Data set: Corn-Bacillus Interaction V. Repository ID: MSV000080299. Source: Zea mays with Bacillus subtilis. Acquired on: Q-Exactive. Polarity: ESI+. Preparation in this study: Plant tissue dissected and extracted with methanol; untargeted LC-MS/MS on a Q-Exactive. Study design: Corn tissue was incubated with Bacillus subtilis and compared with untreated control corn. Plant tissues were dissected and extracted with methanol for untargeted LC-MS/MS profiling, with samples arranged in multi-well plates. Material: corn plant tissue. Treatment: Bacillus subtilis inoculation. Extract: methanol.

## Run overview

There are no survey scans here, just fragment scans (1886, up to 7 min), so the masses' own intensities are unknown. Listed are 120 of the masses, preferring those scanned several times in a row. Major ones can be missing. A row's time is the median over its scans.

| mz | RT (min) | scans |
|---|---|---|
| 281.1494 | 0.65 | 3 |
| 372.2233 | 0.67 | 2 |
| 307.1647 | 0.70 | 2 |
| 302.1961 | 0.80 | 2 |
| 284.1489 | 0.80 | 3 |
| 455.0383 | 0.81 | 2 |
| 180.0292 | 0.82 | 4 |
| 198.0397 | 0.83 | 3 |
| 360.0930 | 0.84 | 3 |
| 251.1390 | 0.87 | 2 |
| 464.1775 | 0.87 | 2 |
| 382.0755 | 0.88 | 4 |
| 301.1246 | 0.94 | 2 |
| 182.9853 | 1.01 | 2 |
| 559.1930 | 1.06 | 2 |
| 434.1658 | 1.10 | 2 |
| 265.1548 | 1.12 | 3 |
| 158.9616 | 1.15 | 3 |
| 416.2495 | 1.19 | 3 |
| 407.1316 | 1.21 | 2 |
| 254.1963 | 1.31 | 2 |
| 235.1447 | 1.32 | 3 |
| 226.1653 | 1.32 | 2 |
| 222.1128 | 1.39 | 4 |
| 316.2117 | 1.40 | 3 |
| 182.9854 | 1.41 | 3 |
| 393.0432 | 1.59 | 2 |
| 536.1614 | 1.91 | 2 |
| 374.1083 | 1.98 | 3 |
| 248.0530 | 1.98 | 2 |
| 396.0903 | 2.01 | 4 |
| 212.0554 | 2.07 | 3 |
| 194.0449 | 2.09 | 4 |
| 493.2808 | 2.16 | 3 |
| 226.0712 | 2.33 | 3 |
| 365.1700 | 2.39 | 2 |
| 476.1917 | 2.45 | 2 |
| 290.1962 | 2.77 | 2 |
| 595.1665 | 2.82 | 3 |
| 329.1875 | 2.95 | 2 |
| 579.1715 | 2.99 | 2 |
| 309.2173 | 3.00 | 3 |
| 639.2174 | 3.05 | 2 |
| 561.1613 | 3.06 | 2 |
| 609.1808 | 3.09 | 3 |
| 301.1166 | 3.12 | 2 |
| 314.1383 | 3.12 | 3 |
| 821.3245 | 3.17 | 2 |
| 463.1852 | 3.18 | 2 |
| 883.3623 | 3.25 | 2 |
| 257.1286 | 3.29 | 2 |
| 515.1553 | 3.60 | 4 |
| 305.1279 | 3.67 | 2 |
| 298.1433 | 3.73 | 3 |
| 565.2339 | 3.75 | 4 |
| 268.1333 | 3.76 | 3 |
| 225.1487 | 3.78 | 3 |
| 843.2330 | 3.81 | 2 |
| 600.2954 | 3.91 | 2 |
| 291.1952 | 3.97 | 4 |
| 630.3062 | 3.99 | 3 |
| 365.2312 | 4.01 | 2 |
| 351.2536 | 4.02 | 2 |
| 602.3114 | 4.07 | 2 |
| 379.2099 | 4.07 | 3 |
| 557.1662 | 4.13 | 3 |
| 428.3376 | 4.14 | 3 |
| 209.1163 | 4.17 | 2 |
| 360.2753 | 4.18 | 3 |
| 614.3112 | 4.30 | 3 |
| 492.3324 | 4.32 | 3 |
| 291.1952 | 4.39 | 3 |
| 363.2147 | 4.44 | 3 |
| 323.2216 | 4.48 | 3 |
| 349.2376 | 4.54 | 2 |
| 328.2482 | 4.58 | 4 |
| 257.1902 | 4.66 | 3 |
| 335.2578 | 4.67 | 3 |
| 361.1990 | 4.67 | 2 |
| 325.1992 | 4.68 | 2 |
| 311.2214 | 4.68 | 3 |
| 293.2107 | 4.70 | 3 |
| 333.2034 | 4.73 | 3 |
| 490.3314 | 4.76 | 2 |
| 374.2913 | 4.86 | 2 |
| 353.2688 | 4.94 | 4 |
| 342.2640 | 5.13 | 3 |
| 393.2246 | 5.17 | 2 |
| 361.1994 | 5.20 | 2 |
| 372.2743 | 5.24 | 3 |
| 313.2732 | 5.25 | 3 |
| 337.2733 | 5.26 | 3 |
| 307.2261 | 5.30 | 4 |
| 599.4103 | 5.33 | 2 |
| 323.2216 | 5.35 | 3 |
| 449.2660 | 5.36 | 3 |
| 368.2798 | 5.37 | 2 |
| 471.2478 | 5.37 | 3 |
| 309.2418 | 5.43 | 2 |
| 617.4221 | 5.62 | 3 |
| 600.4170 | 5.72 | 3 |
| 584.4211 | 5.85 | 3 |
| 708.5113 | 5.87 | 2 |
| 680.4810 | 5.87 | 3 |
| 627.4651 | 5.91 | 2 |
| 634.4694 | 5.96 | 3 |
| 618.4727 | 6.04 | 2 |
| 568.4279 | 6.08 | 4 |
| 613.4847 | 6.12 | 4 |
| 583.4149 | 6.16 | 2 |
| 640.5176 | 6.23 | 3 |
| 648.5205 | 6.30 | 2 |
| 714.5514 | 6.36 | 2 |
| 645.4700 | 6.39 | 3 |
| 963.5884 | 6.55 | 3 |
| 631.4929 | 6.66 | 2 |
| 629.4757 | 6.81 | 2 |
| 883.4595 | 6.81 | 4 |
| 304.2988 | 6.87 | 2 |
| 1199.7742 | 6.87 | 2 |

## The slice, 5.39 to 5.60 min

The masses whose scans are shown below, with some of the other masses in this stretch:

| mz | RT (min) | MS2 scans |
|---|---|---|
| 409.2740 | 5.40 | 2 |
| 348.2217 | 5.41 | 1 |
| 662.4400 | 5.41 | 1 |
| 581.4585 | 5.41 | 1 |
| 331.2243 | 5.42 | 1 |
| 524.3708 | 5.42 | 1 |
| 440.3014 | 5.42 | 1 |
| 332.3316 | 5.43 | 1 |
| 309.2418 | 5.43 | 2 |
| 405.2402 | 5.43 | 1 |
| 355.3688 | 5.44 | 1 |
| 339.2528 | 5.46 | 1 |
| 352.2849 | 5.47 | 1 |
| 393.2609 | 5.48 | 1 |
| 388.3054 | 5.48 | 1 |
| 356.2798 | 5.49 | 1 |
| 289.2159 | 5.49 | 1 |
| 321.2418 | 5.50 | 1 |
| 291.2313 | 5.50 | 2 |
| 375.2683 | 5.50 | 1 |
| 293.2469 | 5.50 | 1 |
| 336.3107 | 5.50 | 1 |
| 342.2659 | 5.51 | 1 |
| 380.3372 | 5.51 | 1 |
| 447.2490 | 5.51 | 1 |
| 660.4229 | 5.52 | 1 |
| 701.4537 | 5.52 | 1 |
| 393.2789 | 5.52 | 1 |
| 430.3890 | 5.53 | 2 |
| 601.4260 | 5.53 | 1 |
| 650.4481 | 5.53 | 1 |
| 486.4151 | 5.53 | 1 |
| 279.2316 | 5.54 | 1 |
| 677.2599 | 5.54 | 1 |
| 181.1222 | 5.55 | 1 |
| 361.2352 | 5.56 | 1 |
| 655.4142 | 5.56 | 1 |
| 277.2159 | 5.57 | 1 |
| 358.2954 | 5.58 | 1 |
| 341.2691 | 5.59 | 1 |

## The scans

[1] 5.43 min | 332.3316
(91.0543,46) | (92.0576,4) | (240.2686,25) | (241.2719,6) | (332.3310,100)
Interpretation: [M]+ of C23H42N: Benzyl-dimethyl-tetradecylammonium, CCCCCCCCCCCCCC[N+](C)(C)Cc1ccccc1, or an isomer much like it.
Fragment ions:
- m/z 332.3310 C23H42N+ (precursor)
- m/z 240.2686 C16H34N+ (loss of C7H8)
- m/z 91.0543 C7H7+

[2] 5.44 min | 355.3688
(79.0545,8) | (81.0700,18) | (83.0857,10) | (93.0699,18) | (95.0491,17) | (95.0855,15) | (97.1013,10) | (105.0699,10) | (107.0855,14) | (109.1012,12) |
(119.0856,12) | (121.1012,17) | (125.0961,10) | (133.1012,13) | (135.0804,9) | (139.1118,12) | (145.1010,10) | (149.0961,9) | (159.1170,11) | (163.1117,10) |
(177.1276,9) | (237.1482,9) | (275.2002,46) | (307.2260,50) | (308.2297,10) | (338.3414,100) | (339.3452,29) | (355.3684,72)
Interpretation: Ion C22H47N2O+, likely [M+H]+ of C22H46N2O; structure open.
Fragment ions:
- m/z 355.3684 C22H47N2O+ (precursor)
- m/z 338.3414 C22H44NO+ (loss of NH3)
- m/z 139.1118 C9H15O+
- m/z 133.1012 C10H13+
- m/z 125.0961 C8H13O+
- m/z 119.0856 C9H11+
- m/z 109.1012 C8H13+
- m/z 107.0855 C8H11+
- m/z 105.0699 C8H9+
- m/z 97.1013 C7H13+
- m/z 95.0855 C7H11+
- m/z 95.0491 C6H7O+
- m/z 93.0699 C7H9+
- m/z 83.0857 C6H11+
- m/z 81.0700 C6H9+
- m/z 79.0545 C6H7+

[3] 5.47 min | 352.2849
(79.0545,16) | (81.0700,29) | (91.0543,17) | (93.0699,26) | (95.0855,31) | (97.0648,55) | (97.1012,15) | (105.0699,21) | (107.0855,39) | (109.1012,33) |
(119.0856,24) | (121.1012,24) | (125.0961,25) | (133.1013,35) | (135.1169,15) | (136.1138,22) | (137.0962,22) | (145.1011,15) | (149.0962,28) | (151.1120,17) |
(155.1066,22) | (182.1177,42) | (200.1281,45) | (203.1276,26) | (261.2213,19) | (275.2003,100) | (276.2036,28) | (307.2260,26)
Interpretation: Best ion formula, uncertain: C21H38NO3+.
Fragment ions:
- m/z 307.2260 C19H31O3+ (loss of C2H7N)
- m/z 275.2003 C18H27O2+
- m/z 261.2213 C18H29O+ (loss of C3H9NO2)
- m/z 200.1281 C10H18NO3+
- m/z 182.1177 C10H16NO2+
- m/z 155.1066 C9H15O2+
- m/z 151.1120 C10H15O+
- m/z 149.0962 C10H13O+
- m/z 145.1011 C11H13+
- m/z 137.0962 C9H13O+
- m/z 135.1169 C10H15+
- m/z 133.1013 C10H13+
- m/z 125.0961 C8H13O+
- m/z 119.0856 C9H11+
- m/z 109.1012 C8H13+
- m/z 107.0855 C8H11+
- m/z 105.0699 C8H9+
- m/z 97.1012 C7H13+
- m/z 97.0648 C6H9O+
- m/z 95.0855 C7H11+
- m/z 93.0699 C7H9+
- m/z 91.0543 C7H7+
- m/z 81.0700 C6H9+
- m/z 79.0545 C6H7+

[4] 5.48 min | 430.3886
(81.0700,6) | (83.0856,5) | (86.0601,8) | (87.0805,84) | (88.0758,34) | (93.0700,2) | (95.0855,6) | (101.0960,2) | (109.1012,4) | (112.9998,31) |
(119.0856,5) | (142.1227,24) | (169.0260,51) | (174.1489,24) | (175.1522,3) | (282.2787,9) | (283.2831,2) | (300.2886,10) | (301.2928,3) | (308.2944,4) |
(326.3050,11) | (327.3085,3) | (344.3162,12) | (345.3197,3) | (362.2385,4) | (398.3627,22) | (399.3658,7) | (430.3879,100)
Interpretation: Best ion formula, uncertain: C25H52NO4+.
Fragment ions:
- m/z 430.3879 C25H52NO4+ (precursor)
- m/z 398.3627 C24H48NO3+ (loss of CH4O)
- m/z 344.3162 C20H42NO3+ (loss of C5H10O)
- m/z 326.3050 C20H40NO2+
- m/z 300.2886 C18H38NO2+
- m/z 282.2787 C18H36NO+
- m/z 174.1489 C9H20NO2+
- m/z 142.1227 C8H16NO+
- m/z 119.0856 C9H11+
- m/z 109.1012 C8H13+
- m/z 95.0855 C7H11+
- m/z 88.0758 C4H10NO+
- m/z 87.0805 C5H11O+
- m/z 86.0601 C4H8NO+
- m/z 83.0856 C6H11+
- m/z 81.0700 C6H9+

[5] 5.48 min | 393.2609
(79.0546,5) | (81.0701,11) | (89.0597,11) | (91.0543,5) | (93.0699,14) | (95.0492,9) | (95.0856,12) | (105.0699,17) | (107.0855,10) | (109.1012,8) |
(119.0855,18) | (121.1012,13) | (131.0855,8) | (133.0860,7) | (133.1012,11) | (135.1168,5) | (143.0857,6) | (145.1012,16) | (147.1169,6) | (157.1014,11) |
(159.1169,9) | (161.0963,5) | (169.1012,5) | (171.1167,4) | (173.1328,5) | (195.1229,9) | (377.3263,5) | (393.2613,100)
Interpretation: Ion C21H38NaO5+, likely [M+Na]+ of C21H38O5; structure open. This ion alone may not settle the call.
Fragment ions:
- m/z 393.2613 C21H38NaO5+ (precursor)
- m/z 195.1229 C8H19O5+
- m/z 173.1328 C13H17+
- m/z 171.1167 C13H15+
- m/z 169.1012 C13H13+
- m/z 161.0963 C11H13O+
- m/z 159.1169 C12H15+
- m/z 157.1014 C12H13+
- m/z 147.1169 C11H15+
- m/z 145.1012 C11H13+
- m/z 143.0857 C11H11+
- m/z 135.1168 C10H15+
- m/z 133.1012 C10H13+
- m/z 131.0855 C10H11+
- m/z 119.0855 C9H11+
- m/z 109.1012 C8H13+
- m/z 107.0855 C8H11+
- m/z 105.0699 C8H9+
- m/z 95.0856 C7H11+
- m/z 95.0492 C6H7O+
- m/z 93.0699 C7H9+
- m/z 91.0543 C7H7+
- m/z 81.0701 C6H9+
- m/z 79.0546 C6H7+

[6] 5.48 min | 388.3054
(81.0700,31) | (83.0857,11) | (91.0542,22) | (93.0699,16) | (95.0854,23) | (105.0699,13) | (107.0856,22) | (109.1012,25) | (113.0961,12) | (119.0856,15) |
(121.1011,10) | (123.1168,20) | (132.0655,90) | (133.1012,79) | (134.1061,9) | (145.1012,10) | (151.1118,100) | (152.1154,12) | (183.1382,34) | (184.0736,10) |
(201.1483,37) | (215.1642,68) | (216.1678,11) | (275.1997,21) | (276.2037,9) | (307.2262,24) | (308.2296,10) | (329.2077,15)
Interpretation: Elutes with scan 5, and the two masses fit one molecule, C21H38O5, as [M+Na]+ there and [M+NH4]+ here. That would make the ion C21H42NO5+.
Fragment ions:
- m/z 307.2262 C19H31O3+
- m/z 275.1997 C18H27O2+
- m/z 215.1642 C12H23O3+
- m/z 201.1483 C11H21O3+
- m/z 183.1382 C11H19O2+
- m/z 151.1118 C10H15O+
- m/z 145.1012 C11H13+
- m/z 133.1012 C10H13+
- m/z 123.1168 C9H15+
- m/z 119.0856 C9H11+
- m/z 113.0961 C7H13O+
- m/z 109.1012 C8H13+
- m/z 107.0856 C8H11+
- m/z 105.0699 C8H9+
- m/z 95.0854 C7H11+
- m/z 93.0699 C7H9+
- m/z 91.0542 C7H7+
- m/z 83.0857 C6H11+
- m/z 81.0700 C6H9+

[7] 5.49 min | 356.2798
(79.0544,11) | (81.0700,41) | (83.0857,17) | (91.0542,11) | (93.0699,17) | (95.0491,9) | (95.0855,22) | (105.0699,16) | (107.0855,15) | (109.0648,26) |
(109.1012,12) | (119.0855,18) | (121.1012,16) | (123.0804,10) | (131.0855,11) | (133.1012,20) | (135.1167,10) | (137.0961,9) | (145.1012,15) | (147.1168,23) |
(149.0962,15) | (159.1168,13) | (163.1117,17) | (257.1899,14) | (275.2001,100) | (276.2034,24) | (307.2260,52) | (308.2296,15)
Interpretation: Ion C20H38NO4+, likely [M+NH4]+ of C20H34O4; structure open.
Fragment ions:
- m/z 307.2260 C19H31O3+
- m/z 275.2001 C18H27O2+
- m/z 257.1899 C18H25O+
- m/z 163.1117 C11H15O+
- m/z 159.1168 C12H15+
- m/z 149.0962 C10H13O+
- m/z 147.1168 C11H15+
- m/z 145.1012 C11H13+
- m/z 137.0961 C9H13O+
- m/z 135.1167 C10H15+
- m/z 133.1012 C10H13+
- m/z 131.0855 C10H11+
- m/z 123.0804 C8H11O+
- m/z 119.0855 C9H11+
- m/z 109.1012 C8H13+
- m/z 109.0648 C7H9O+
- m/z 107.0855 C8H11+
- m/z 105.0699 C8H9+
- m/z 95.0855 C7H11+
- m/z 95.0491 C6H7O+
- m/z 93.0699 C7H9+
- m/z 91.0542 C7H7+
- m/z 83.0857 C6H11+
- m/z 81.0700 C6H9+
- m/z 79.0544 C6H7+

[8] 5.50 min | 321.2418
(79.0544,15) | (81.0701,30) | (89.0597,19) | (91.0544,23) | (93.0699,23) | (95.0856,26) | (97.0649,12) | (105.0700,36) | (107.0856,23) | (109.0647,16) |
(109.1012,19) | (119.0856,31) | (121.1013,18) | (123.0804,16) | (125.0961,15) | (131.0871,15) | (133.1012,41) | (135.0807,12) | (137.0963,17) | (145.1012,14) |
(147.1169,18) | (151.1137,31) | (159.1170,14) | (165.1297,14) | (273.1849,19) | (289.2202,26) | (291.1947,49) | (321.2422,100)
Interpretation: Elutes with scan 7, and together they fit one molecule, C20H34O4, as [M+NH4]+ there and [M+H-H2O]+ here. So this ion is probably C20H33O3+.
Fragment ions:
- m/z 321.2422 C20H33O3+ (precursor)
- m/z 291.1947 C18H27O3+ (loss of C2H6)
- m/z 273.1849 C18H25O2+
- m/z 159.1170 C12H15+
- m/z 147.1169 C11H15+
- m/z 145.1012 C11H13+
- m/z 137.0963 C9H13O+
- m/z 135.0807 C9H11O+
- m/z 133.1012 C10H13+
- m/z 125.0961 C8H13O+
- m/z 123.0804 C8H11O+
- m/z 119.0856 C9H11+
- m/z 109.1012 C8H13+
- m/z 109.0647 C7H9O+
- m/z 107.0856 C8H11+
- m/z 105.0700 C8H9+
- m/z 97.0649 C6H9O+
- m/z 95.0856 C7H11+
- m/z 93.0699 C7H9+
- m/z 91.0544 C7H7+
- m/z 81.0701 C6H9+
- m/z 79.0544 C6H7+
Ranked candidates for C20H32O3 [M+H]+:
- 12,15-Epoxy-13,14-dimethyloctadeca-12,14,16-trienoic acid, CC=Cc1oc(CCCCCCCCCCC(=O)O)c(C)c1C (0.19)
- CC1=CC(=O)CC2C1(C)CCC(C)C2(C)CCC(C)CC(=O)O (0.05)
- other (0.76)

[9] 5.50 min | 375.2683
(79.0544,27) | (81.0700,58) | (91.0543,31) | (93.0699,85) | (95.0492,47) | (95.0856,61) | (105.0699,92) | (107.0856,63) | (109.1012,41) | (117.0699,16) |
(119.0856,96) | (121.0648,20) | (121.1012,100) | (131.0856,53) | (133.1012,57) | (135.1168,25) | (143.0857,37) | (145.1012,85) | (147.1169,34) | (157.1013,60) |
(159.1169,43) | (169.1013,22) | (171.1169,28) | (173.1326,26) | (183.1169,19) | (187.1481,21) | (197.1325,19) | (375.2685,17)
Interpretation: Best ion formula, uncertain: C27H35O+.
Fragment ions:
- m/z 375.2685 C27H35O+ (precursor)
- m/z 197.1325 C15H17+
- m/z 187.1481 C14H19+
- m/z 183.1169 C14H15+
- m/z 173.1326 C13H17+
- m/z 171.1169 C13H15+
- m/z 169.1013 C13H13+
- m/z 159.1169 C12H15+
- m/z 157.1013 C12H13+
- m/z 147.1169 C11H15+
- m/z 145.1012 C11H13+
- m/z 143.0857 C11H11+
- m/z 135.1168 C10H15+
- m/z 133.1012 C10H13+
- m/z 131.0856 C10H11+
- m/z 121.0648 C8H9O+
- m/z 119.0856 C9H11+
- m/z 117.0699 C9H9+
- m/z 109.1012 C8H13+
- m/z 107.0856 C8H11+
- m/z 105.0699 C8H9+
- m/z 95.0856 C7H11+
- m/z 95.0492 C6H7O+
- m/z 93.0699 C7H9+
- m/z 91.0543 C7H7+
- m/z 81.0700 C6H9+
- m/z 79.0544 C6H7+
Ranked candidates:
- 3-hydroxy-10'-apo-alpha-carotenal, CC(C=CC=O)=CC=CC=C(C)C=CC=C(C)C=CC1C(C)=CC(O)CC1(C)C as [M+H-H2O]+ (0.13)
- CC(C=CC=O)=CC=CC=C(C)C=CC=C(C)C=CC1C(C)=CC=CC1(C)C as [M+H]+ (in silico) (0.09)
- other (0.78)

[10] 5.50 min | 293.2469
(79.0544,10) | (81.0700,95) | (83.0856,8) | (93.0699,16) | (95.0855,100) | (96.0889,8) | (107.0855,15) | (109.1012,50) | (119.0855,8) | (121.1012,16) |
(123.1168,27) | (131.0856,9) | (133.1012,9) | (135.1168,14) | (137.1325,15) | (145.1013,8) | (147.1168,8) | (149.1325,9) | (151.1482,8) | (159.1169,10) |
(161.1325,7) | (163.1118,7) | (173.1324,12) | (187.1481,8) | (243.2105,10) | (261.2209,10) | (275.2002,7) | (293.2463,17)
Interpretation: A weak lead: FA 18:3 methyl ester, C19H32O2, [M+H]+.
Fragment ions:
- m/z 293.2463 C19H33O2+ (precursor)
- m/z 261.2209 C18H29O+ (loss of CH4O)
- m/z 243.2105 C18H27+
- m/z 163.1118 C11H15O+
- m/z 161.1325 C12H17+
- m/z 159.1169 C12H15+
- m/z 151.1482 C11H19+
- m/z 149.1325 C11H17+
- m/z 147.1168 C11H15+
- m/z 145.1013 C11H13+
- m/z 137.1325 C10H17+
- m/z 135.1168 C10H15+
- m/z 133.1012 C10H13+
- m/z 131.0856 C10H11+
- m/z 123.1168 C9H15+
- m/z 119.0855 C9H11+
- m/z 109.1012 C8H13+
- m/z 107.0855 C8H11+
- m/z 95.0855 C7H11+
- m/z 93.0699 C7H9+
- m/z 83.0856 C6H11+
- m/z 81.0700 C6H9+
- m/z 79.0544 C6H7+

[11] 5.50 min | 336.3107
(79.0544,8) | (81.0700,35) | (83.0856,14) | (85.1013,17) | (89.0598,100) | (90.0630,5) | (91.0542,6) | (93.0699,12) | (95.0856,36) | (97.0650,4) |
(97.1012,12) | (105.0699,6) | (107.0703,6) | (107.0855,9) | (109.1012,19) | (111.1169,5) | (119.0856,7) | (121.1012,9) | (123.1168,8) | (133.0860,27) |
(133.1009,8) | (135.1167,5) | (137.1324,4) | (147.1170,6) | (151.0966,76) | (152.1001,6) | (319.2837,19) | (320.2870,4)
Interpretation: Likely Triethylene Glycol Monododecyl Ether, CCCCCCCCCCCCOCCOCCOCCO or a close isomer (C18H38O4, [M+NH4]+).
Fragment ions:
- m/z 319.2837 C18H39O4+ (loss of NH3)
- m/z 151.0966 C6H15O4+
- m/z 147.1170 C11H15+
- m/z 137.1324 C10H17+
- m/z 135.1167 C10H15+
- m/z 133.1009 C10H13+
- m/z 123.1168 C9H15+
- m/z 119.0856 C9H11+
- m/z 111.1169 C8H15+
- m/z 109.1012 C8H13+
- m/z 107.0855 C8H11+
- m/z 107.0703 C4H11O3+
- m/z 105.0699 C8H9+
- m/z 97.1012 C7H13+
- m/z 95.0856 C7H11+
- m/z 93.0699 C7H9+
- m/z 91.0542 C7H7+
- m/z 85.1013 C6H13+
- m/z 83.0856 C6H11+
- m/z 81.0700 C6H9+
- m/z 79.0544 C6H7+

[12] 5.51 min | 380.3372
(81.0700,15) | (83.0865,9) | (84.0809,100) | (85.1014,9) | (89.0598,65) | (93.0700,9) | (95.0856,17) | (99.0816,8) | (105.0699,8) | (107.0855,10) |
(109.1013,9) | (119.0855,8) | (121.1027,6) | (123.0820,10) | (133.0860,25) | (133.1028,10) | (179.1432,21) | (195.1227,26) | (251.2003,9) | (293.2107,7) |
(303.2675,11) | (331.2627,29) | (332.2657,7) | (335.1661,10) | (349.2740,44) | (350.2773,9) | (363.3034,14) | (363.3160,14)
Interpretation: Composition C20H46NO5+; not identified further.
Fragment ions:
- m/z 195.1227 C8H19O5+
- m/z 179.1432 C12H19O+
- m/z 119.0855 C9H11+
- m/z 109.1013 C8H13+
- m/z 107.0855 C8H11+
- m/z 105.0699 C8H9+
- m/z 95.0856 C7H11+
- m/z 93.0700 C7H9+
- m/z 85.1014 C6H13+
- m/z 83.0865 C6H11+
- m/z 81.0700 C6H9+

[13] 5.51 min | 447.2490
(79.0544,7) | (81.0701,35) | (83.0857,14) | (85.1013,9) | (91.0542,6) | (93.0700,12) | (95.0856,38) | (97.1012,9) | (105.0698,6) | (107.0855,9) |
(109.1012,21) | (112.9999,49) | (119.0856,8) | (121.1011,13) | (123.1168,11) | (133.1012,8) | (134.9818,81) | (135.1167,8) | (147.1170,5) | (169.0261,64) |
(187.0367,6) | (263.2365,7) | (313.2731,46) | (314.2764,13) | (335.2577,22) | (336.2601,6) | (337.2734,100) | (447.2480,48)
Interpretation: Composition C20H41NaO7P+; not identified further. Likely class: Glycerophospholipids.
Fragment ions:
- m/z 447.2480 C20H41NaO7P+ (precursor)
- m/z 313.2731 C19H37O3+
- m/z 263.2365 C18H31O+
- m/z 147.1170 C11H15+
- m/z 135.1167 C10H15+
- m/z 134.9818 CH5NaO4P+
- m/z 133.1012 C10H13+
- m/z 123.1168 C9H15+
- m/z 119.0856 C9H11+
- m/z 109.1012 C8H13+
- m/z 107.0855 C8H11+
- m/z 105.0698 C8H9+
- m/z 97.1012 C7H13+
- m/z 95.0856 C7H11+
- m/z 93.0700 C7H9+
- m/z 91.0542 C7H7+
- m/z 85.1013 C6H13+
- m/z 83.0857 C6H11+
- m/z 81.0701 C6H9+
- m/z 79.0544 C6H7+

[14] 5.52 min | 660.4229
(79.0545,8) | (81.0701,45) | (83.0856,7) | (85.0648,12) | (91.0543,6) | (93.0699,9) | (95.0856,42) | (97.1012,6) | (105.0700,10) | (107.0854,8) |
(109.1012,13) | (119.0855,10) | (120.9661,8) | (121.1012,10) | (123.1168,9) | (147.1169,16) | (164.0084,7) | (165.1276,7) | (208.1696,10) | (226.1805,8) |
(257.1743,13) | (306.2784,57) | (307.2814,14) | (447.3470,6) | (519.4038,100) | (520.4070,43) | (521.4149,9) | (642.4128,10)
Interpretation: Best ion formula, uncertain: C34H63NO9P+.
Fragment ions:
- m/z 642.4128 C34H61NO8P+ (loss of H2O)
- m/z 519.4038 C32H55O5+
- m/z 447.3470 C28H47O4+
- m/z 306.2784 C20H36NO+
- m/z 257.1743 C14H25O4+
- m/z 226.1805 C13H24NO2+
- m/z 208.1696 C13H22NO+
- m/z 165.1276 C11H17O+
- m/z 147.1169 C11H15+
- m/z 123.1168 C9H15+
- m/z 119.0855 C9H11+
- m/z 109.1012 C8H13+
- m/z 107.0854 C8H11+
- m/z 105.0700 C8H9+
- m/z 97.1012 C7H13+
- m/z 95.0856 C7H11+
- m/z 93.0699 C7H9+
- m/z 91.0543 C7H7+
- m/z 85.0648 C5H9O+
- m/z 83.0856 C6H11+
- m/z 81.0701 C6H9+
- m/z 79.0545 C6H7+

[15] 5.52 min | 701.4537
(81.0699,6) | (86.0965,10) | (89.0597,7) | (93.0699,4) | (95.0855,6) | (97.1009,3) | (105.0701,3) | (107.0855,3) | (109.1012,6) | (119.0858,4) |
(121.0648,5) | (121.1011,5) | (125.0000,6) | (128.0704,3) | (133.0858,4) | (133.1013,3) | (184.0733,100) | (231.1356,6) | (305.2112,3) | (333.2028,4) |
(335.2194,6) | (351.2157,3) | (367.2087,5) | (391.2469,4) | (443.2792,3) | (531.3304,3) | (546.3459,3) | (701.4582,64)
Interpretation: Low-mass fragments fit 109.1012 C8H13+, 95.0855 C7H11+, 89.0597 C4H9O2+, 86.0965 C5H12N+, 81.0699 C6H9+.

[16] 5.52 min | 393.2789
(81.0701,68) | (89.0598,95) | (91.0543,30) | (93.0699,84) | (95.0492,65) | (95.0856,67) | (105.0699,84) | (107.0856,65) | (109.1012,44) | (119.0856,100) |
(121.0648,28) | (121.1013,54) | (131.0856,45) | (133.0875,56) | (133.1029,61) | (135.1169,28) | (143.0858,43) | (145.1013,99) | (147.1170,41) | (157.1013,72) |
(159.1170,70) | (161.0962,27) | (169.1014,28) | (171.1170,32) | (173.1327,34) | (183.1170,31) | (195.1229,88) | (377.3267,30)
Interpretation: Low-mass fragments fit 173.1327 C13H17+, 171.1170 C13H15+, 169.1014 C13H13+, 159.1170 C12H15+, 157.1013 C12H13+, 147.1170 C11H15+, 145.1013 C11H13+, 143.0858 C11H11+, 135.1169 C10H15+, 131.0856 C10H11+, 121.0648 C8H9O+, 119.0856 C9H11+, 109.1012 C8H13+, 107.0856 C8H11+, 105.0699 C8H9+, 95.0856 C7H11+, 95.0492 C6H7O+, 93.0699 C7H9+, 91.0543 C7H7+, 89.0598 C4H9O2+, 81.0701 C6H9+. Possible markers: 91.0543 (benzyl or tropylium), 89.0598 (polyethylene glycol unit).

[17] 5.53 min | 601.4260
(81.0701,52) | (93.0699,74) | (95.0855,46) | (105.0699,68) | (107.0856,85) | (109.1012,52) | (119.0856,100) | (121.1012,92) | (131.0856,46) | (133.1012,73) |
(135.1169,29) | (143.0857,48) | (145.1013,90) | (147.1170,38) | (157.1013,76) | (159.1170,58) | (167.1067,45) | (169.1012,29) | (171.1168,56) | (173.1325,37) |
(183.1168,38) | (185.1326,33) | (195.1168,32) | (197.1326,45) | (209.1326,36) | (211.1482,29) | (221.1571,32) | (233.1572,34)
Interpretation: Composition C40H57O4+; not identified further.
Fragment ions:
- m/z 211.1482 C16H19+
- m/z 209.1326 C16H17+
- m/z 197.1326 C15H17+
- m/z 195.1168 C15H15+
- m/z 185.1326 C14H17+
- m/z 183.1168 C14H15+
- m/z 173.1325 C13H17+
- m/z 171.1168 C13H15+
- m/z 169.1012 C13H13+
- m/z 167.1067 C10H15O2+
- m/z 159.1170 C12H15+
- m/z 157.1013 C12H13+
- m/z 147.1170 C11H15+
- m/z 145.1013 C11H13+
- m/z 143.0857 C11H11+
- m/z 135.1169 C10H15+
- m/z 133.1012 C10H13+
- m/z 131.0856 C10H11+
- m/z 119.0856 C9H11+
- m/z 109.1012 C8H13+
- m/z 107.0856 C8H11+
- m/z 105.0699 C8H9+
- m/z 95.0855 C7H11+
- m/z 93.0699 C7H9+
- m/z 81.0701 C6H9+

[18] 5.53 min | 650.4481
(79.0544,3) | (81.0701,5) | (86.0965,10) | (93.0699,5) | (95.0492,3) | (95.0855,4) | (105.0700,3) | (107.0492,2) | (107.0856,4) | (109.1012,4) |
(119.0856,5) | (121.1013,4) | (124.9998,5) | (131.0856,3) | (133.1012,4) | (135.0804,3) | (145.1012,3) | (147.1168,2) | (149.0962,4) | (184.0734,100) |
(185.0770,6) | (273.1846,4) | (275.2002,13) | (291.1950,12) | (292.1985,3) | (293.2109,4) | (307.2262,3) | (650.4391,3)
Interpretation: Low-mass fragments fit 93.0699 C7H9+, 86.0965 C5H12N+, 81.0701 C6H9+.

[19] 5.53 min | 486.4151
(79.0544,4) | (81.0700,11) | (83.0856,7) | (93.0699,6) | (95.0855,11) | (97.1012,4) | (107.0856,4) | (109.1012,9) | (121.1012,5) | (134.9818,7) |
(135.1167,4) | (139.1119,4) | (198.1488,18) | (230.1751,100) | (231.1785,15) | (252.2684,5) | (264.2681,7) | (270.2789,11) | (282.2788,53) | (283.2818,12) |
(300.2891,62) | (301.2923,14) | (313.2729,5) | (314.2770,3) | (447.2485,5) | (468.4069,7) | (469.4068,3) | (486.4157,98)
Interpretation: A weak lead: Cer 28:1;O4, C28H55NO5, [M+H]+.
Fragment ions:
- m/z 486.4157 C28H56NO5+ (precursor)
- m/z 468.4069 C28H54NO4+ (loss of H2O)
- m/z 313.2729 C19H37O3+
- m/z 300.2891 C18H38NO2+
- m/z 282.2788 C18H36NO+
- m/z 270.2789 C17H36NO+
- m/z 264.2681 C18H34N+
- m/z 252.2684 C17H34N+
- m/z 230.1751 C12H24NO3+
- m/z 198.1488 C11H20NO2+
- m/z 109.1012 C8H13+
- m/z 97.1012 C7H13+
- m/z 95.0855 C7H11+
- m/z 93.0699 C7H9+
- m/z 83.0856 C6H11+
- m/z 81.0700 C6H9+

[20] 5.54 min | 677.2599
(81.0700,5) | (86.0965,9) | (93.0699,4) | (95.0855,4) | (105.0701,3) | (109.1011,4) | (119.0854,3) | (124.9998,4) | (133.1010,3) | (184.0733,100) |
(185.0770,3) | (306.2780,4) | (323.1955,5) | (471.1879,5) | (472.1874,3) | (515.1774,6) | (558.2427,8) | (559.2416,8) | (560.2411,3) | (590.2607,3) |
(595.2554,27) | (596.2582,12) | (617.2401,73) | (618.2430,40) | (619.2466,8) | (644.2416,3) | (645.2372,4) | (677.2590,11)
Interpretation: Mass differences fit C2H4O2 to 617.2401. Low-mass fragments fit 86.0965 C5H12N+, 81.0700 C6H9+.

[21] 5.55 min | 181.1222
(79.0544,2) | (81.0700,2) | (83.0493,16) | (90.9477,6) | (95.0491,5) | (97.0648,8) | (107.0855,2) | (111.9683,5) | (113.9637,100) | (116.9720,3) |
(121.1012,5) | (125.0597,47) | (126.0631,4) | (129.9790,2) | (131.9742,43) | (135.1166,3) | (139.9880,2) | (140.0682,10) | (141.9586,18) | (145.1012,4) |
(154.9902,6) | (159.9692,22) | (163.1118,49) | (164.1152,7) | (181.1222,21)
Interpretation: Ion C11H17O2+, likely [M+H]+ of C11H16O2; structure open. Much of the strong signal is not assigned to this ion.

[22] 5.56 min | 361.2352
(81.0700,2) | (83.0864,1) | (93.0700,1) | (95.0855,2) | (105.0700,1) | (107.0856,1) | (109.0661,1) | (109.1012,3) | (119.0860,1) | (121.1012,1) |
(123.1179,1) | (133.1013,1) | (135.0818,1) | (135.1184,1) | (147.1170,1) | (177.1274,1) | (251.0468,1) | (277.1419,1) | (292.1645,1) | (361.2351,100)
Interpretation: Appears at about the same time as scan 7, and the two masses fit one molecule, C20H34O4, as [M+NH4]+ there and [M+Na]+ here. So this ion is probably C20H34NaO4+.
Fragment ions:
- m/z 361.2351 C20H34NaO4+ (precursor)
- m/z 277.1419 C14H22NaO4+ (loss of C6H12)
- m/z 177.1274 C12H17O+
- m/z 147.1170 C11H15+
- m/z 133.1013 C10H13+
- m/z 123.1179 C9H15+
- m/z 119.0860 C9H11+
- m/z 109.1012 C8H13+
- m/z 107.0856 C8H11+
- m/z 105.0700 C8H9+
- m/z 95.0855 C7H11+
- m/z 93.0700 C7H9+
- m/z 83.0864 C6H11+
- m/z 81.0700 C6H9+

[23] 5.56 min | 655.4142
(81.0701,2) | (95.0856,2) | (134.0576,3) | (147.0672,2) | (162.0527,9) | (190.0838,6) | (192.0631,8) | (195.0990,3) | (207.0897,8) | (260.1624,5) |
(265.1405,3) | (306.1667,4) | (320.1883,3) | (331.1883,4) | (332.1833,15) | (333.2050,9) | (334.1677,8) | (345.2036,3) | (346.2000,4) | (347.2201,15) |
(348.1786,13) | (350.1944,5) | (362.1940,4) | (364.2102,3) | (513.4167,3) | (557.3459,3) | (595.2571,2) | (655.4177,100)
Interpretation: Low-mass fragments fit 95.0856 C7H11+, 81.0701 C6H9+.

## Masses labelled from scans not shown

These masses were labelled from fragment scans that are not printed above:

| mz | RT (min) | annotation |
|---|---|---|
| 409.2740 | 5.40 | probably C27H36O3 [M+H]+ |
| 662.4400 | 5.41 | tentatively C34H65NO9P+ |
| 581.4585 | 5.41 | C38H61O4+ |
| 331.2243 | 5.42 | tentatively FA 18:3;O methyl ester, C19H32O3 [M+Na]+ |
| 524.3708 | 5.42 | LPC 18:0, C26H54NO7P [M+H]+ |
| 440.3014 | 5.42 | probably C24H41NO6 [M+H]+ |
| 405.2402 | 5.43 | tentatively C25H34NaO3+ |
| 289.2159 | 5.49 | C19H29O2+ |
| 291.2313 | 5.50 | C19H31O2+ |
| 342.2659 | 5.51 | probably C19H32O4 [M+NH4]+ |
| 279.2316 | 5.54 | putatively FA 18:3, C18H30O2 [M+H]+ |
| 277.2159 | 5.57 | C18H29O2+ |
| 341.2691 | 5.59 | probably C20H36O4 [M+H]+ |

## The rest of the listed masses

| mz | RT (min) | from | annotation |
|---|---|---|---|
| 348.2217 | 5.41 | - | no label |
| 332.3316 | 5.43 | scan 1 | Benzyl-dimethyl-tetradecylammonium or an isomer, C23H42N [M]+, usually a lab contaminant |
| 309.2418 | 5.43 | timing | probably [M+H]+ of the molecule that gives 331.2243 (tentatively FA 18:3;O methyl ester) |
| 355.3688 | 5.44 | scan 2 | probably C22H46N2O [M+H]+ |
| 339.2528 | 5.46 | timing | probably [M+H]+ of the molecule that gives 356.2798 (C20H34O4) |
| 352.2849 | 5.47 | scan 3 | tentatively C21H38NO3+ |
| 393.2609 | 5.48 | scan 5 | probably C21H38O5 [M+Na]+ |
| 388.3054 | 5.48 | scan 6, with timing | probably [M+NH4]+ of the molecule that gives 393.2609 (C21H38O5) |
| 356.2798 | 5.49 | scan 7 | probably C20H34O4 [M+NH4]+ |
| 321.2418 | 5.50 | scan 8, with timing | probably [M+H-H2O]+ of the molecule that gives 356.2798 (C20H34O4) |
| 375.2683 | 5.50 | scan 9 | tentatively C27H35O+ |
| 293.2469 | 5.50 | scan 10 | tentatively FA 18:3 methyl ester, C19H32O2 [M+H]+ |
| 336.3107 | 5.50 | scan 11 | likely Triethylene Glycol Monododecyl Ether or an isomer, C18H38O4 [M+NH4]+, usually a lab contaminant |
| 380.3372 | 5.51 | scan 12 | C20H46NO5+ |
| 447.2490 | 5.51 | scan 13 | C20H41NaO7P+ |
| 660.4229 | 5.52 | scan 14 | tentatively C34H63NO9P+ |
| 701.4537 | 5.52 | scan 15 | no label |
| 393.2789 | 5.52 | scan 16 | no label |
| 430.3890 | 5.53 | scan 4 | tentatively C25H52NO4+ |
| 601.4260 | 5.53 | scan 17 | C40H57O4+ |
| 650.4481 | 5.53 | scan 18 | no label |
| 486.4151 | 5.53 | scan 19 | tentatively Cer 28:1;O4, C28H55NO5 [M+H]+ |
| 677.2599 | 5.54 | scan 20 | no label |
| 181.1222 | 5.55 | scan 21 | probably C11H16O2 [M+H]+ (the spectrum may be mixed) |
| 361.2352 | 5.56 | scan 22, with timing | probably [M+Na]+ of the molecule that gives 356.2798 (C20H34O4) |
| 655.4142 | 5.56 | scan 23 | no label |
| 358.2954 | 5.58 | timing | probably [M+NH4]+ of the molecule that gives 341.2691 (C20H36O4) |

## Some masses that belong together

- At 5.42 min, 2 masses probably come from one molecule, tentatively FA 18:3;O methyl ester (C19H32O3): 331.2243 [M+Na]+ and 309.2418 [M+H]+.
- At 5.48 min, 2 masses probably come from one molecule, C21H38O5: 393.2609 [M+Na]+ and 388.3054 [M+NH4]+.
- At 5.49 min, 4 masses probably come from one molecule, C20H34O4: 356.2798 [M+NH4]+, 339.2528 [M+H]+, 361.2352 [M+Na]+ and 321.2418 [M+H-H2O]+.
- At 5.59 min, 2 masses probably come from one molecule, C20H36O4: 341.2691 [M+H]+ and 358.2954 [M+NH4]+.